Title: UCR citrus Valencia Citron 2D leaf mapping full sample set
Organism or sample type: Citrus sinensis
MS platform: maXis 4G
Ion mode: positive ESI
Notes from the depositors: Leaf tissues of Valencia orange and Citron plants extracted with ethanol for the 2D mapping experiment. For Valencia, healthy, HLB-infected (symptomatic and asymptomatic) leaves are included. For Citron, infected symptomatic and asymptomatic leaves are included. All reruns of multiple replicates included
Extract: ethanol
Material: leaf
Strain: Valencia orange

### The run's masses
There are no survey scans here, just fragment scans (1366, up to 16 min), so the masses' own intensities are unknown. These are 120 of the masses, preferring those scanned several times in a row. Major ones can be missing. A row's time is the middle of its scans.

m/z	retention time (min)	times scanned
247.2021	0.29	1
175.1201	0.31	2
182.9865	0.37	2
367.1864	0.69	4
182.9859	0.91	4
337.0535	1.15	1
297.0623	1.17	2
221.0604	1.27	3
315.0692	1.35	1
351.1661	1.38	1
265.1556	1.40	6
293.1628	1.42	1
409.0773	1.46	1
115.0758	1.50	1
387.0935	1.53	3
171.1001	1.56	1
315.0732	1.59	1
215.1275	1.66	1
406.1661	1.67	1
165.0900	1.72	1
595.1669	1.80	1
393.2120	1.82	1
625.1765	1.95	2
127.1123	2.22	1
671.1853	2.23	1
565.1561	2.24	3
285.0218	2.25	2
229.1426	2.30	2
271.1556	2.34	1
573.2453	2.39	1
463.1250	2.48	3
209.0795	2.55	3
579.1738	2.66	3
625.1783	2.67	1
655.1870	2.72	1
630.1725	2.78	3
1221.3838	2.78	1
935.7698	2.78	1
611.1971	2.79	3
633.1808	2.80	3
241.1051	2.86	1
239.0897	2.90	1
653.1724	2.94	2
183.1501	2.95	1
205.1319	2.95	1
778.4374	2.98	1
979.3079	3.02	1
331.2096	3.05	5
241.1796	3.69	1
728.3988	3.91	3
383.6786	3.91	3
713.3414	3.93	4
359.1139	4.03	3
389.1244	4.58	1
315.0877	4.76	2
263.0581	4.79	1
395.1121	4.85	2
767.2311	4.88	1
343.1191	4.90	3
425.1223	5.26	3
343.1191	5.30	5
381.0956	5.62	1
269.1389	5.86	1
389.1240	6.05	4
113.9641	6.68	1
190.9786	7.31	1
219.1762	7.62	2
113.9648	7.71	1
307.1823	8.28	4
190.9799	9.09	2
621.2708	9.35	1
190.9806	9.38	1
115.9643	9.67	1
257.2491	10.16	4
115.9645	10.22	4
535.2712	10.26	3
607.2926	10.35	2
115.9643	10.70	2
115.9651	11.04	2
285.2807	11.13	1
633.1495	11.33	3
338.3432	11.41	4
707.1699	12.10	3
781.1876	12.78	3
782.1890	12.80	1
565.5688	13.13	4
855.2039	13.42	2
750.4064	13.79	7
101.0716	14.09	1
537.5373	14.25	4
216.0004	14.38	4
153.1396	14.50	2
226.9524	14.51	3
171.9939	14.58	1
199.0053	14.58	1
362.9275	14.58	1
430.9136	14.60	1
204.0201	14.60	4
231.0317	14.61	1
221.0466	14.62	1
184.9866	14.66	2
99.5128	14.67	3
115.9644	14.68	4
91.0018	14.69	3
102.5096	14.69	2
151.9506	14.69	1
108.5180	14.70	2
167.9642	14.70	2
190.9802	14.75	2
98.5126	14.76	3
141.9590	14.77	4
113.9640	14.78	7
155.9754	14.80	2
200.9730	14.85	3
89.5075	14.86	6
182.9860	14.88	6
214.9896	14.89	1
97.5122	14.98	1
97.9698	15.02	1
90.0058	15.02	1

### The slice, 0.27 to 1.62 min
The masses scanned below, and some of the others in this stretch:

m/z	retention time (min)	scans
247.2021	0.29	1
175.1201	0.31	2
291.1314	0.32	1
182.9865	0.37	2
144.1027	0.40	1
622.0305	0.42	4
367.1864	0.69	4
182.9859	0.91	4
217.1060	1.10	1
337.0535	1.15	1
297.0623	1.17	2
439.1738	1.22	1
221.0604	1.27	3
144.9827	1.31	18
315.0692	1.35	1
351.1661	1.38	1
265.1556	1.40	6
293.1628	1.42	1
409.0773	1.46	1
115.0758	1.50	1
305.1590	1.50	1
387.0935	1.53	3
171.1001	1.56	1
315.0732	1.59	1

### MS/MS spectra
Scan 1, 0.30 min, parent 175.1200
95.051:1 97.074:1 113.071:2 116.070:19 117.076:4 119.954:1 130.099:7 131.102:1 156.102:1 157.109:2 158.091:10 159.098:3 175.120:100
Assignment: Composition C6H15N4O2+; not identified further. This scan alone may not settle the call.

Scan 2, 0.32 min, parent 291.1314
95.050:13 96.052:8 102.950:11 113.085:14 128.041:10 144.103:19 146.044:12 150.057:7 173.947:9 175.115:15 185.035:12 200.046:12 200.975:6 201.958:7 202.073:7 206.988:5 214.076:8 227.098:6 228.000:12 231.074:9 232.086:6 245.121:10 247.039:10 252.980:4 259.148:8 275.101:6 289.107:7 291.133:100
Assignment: Not annotated.

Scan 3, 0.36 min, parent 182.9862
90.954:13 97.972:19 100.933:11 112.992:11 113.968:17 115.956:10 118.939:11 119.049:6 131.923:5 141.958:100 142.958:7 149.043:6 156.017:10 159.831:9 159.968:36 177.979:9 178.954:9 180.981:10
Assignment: Likely inorganic or metal-containing ion. This scan alone may not settle the call. Estimated probability 0.77.

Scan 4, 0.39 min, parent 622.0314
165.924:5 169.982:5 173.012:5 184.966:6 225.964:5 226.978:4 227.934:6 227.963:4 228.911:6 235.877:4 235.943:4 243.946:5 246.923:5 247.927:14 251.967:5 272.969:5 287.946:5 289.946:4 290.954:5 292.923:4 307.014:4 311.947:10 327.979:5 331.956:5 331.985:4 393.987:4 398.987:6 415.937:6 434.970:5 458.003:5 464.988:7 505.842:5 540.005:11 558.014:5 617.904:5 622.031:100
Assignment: Losses from the precursor: CH2O2 + H2O to 558.014.

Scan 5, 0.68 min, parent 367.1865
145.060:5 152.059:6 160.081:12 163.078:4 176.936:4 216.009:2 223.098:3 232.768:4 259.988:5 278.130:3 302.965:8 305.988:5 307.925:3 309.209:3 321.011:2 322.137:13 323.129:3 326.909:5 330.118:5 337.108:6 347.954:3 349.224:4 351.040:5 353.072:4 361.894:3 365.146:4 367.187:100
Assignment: Composition C18H27N2O6+; not identified further. This scan alone may not settle the call.

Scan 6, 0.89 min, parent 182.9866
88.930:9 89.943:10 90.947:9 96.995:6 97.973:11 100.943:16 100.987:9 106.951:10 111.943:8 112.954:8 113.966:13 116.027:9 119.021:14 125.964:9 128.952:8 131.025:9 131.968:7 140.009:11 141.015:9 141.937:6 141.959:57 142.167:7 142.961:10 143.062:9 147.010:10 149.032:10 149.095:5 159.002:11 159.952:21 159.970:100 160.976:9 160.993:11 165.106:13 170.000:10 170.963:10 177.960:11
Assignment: Likely inorganic or metal-containing ion. This scan alone may not settle the call. Estimated probability 0.77.

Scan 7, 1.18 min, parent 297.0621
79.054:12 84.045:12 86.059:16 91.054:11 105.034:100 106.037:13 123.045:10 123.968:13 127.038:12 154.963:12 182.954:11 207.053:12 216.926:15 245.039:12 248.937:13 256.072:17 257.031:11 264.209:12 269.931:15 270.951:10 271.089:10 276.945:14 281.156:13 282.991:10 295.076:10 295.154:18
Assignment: Best ion formula, uncertain: C13H13O8+. This scan alone may not settle the call. Some main peaks are unassigned, so the spectrum may be mixed.

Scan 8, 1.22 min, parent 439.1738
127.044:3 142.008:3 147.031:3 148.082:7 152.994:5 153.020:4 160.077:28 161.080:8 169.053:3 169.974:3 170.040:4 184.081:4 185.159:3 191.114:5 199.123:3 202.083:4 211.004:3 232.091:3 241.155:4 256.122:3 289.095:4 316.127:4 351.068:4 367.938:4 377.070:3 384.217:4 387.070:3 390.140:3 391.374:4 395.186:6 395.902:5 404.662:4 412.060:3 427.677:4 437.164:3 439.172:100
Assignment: Losses from the precursor: CO2 to 395.186.

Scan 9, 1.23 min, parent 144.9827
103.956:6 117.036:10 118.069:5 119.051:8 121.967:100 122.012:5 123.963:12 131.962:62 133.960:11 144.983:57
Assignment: Likely inorganic or metal-containing ion. Estimated probability 0.80.

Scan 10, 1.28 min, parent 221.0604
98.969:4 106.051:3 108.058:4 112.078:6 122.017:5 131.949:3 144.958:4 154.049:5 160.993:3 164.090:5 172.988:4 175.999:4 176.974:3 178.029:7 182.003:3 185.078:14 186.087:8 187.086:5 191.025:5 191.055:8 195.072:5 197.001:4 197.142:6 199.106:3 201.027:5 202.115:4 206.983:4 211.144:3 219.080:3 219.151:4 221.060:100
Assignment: Composition C10H10ClN4+; not identified further. This scan alone may not settle the call.

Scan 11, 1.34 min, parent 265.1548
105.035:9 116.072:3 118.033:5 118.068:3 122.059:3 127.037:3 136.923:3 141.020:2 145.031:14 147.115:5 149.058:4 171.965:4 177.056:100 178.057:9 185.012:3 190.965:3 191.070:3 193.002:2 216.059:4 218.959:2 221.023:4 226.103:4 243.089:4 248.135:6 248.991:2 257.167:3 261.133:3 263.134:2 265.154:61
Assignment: [M+H]+ of C14H20N2O3; a weak lead is Feruloylputrescine, COc1cc(C=CC(=O)NCCCCN)ccc1O or something close to it. This scan alone may not settle the call. Estimated probability 0.57.
Peak assignments: 147.115 C11H15+ (C3H6N2O3 lost); 177.056 C10H9O3+ (C4H12N2 lost); 265.154 precursor
Chance of each structure for C14H20N2O3 [M+H]+: 0.38 Feruloylputrescine, COc1cc(C=CC(=O)NCCCCN)ccc1O; 0.04 COc1ccc(C=CC(=O)NCCCCN)cc1O; 0.58 not listed

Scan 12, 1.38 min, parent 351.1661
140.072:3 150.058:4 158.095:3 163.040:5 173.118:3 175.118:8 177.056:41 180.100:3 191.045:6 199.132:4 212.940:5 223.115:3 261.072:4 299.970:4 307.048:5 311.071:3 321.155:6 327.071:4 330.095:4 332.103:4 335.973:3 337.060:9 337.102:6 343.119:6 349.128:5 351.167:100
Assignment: Ion C16H23N4O5+, likely [M+H]+ of C16H22N4O5; structure open. This scan alone may not settle the call. Estimated probability 0.85.
Peak assignments: 158.095 C11H12N+ (C5H11N3O5 lost); 175.118 C6H15N4O2+ (C10H8O3 lost); 191.045 C9H7N2O3+ (C7H16N2O2 lost); 199.132 C11H19O3+ (C5H4N4O2 lost); 321.155 C15H21N4O4+ (CH2O lost); 351.167 precursor
Chance of each structure for C16H22N4O5 [M+H]+: 0.13 COc1cc(C=CC(=O)NC(CCCNC(=N)N)C(=O)O)ccc1O (in silico); 0.03 COc1ccc(C=CC(=O)NC(CCCN=C(N)N)C(=O)O)cc1O; 0.84 not listed

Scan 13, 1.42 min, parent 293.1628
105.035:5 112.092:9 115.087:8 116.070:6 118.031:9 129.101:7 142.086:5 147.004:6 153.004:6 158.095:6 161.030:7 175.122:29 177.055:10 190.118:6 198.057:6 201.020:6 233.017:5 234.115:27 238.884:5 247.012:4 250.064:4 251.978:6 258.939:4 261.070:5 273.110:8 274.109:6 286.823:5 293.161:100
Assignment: Composition C14H21N4O3+; not identified further. This scan alone may not settle the call.

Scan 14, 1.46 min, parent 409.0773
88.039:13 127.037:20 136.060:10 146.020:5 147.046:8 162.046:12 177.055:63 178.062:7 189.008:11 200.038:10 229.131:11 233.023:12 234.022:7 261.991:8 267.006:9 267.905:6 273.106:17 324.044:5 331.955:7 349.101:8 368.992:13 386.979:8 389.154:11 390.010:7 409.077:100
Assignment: Composition C16H18NaO11+; not identified further. This scan alone may not settle the call.

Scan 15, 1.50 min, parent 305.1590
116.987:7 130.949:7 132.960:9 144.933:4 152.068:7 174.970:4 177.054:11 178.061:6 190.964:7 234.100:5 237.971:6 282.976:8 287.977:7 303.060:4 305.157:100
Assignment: Composition C12H26NaO7+; not identified further. Another ion of the same compound would help confirm this.

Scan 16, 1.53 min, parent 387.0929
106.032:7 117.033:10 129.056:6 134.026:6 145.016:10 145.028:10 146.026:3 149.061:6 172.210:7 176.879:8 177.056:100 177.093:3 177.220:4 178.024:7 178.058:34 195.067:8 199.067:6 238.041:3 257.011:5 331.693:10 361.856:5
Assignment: Composition C16H19O11+; not identified further. Another ion of the same compound would help confirm this. Some main peaks are unassigned, so the spectrum may be mixed.

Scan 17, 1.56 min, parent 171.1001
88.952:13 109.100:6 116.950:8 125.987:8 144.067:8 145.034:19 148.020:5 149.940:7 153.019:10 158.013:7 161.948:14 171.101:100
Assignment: Composition C9H15O3+; not identified further. This scan alone may not settle the call.

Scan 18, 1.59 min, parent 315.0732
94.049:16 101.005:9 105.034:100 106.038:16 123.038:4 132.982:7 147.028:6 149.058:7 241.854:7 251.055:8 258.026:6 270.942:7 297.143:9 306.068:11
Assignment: [M+H]+ of C13H14O9; best candidate, uncertain: 2-benzoyloxy-3,4,5-trihydroxyhexanedioic acid, O=C(OC(C(=O)O)C(O)C(O)C(O)C(=O)O)c1ccccc1. This scan alone may not settle the call. Estimated probability 0.55.
Peak assignments: 105.034 C7H5O+; 147.028 C5H7O5+ (C8H8O4 lost); 149.058 C9H9O2+ (C4H6O7 lost); 251.055 C12H11O6+ (CH2O2 + H2O lost)
Chance of each structure for C13H14O9 [M+H]+: 0.55 2-benzoyloxy-3,4,5-trihydroxyhexanedioic acid, O=C(OC(C(=O)O)C(O)C(O)C(O)C(=O)O)c1ccccc1; 0.45 not listed

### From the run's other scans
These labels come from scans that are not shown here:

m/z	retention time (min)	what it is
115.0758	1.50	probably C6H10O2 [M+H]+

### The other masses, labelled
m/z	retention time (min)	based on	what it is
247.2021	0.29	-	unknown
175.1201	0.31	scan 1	probably C6H15N4O2+
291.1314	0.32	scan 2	unknown
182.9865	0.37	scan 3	probably an inorganic or metal-containing ion
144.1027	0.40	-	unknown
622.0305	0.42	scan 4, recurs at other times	unknown (perhaps background, or a peak's tail)
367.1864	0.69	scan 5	probably C18H27N2O6+
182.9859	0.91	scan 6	probably an inorganic or metal-containing ion
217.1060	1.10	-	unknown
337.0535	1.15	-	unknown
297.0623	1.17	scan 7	tentatively C13H13O8+ (the spectrum may be mixed)
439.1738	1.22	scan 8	unknown
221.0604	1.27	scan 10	probably C10H10ClN4+
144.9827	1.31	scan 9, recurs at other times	probably an inorganic or metal-containing ion (perhaps background, or a peak's tail)
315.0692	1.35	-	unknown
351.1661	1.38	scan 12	probably C16H22N4O5 [M+H]+
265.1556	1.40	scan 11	tentatively Feruloylputrescine or an isomer, C14H20N2O3 [M+H]+
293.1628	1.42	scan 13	probably C14H21N4O3+
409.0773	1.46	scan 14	probably C16H18NaO11+
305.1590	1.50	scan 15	probably C12H26NaO7+
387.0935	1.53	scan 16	probably C16H19O11+ (the spectrum may be mixed)
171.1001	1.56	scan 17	probably C9H15O3+
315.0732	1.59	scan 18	tentatively 2-benzoyloxy-3,4,5-trihydroxyhexanedioic acid, C13H14O9 [M+H]+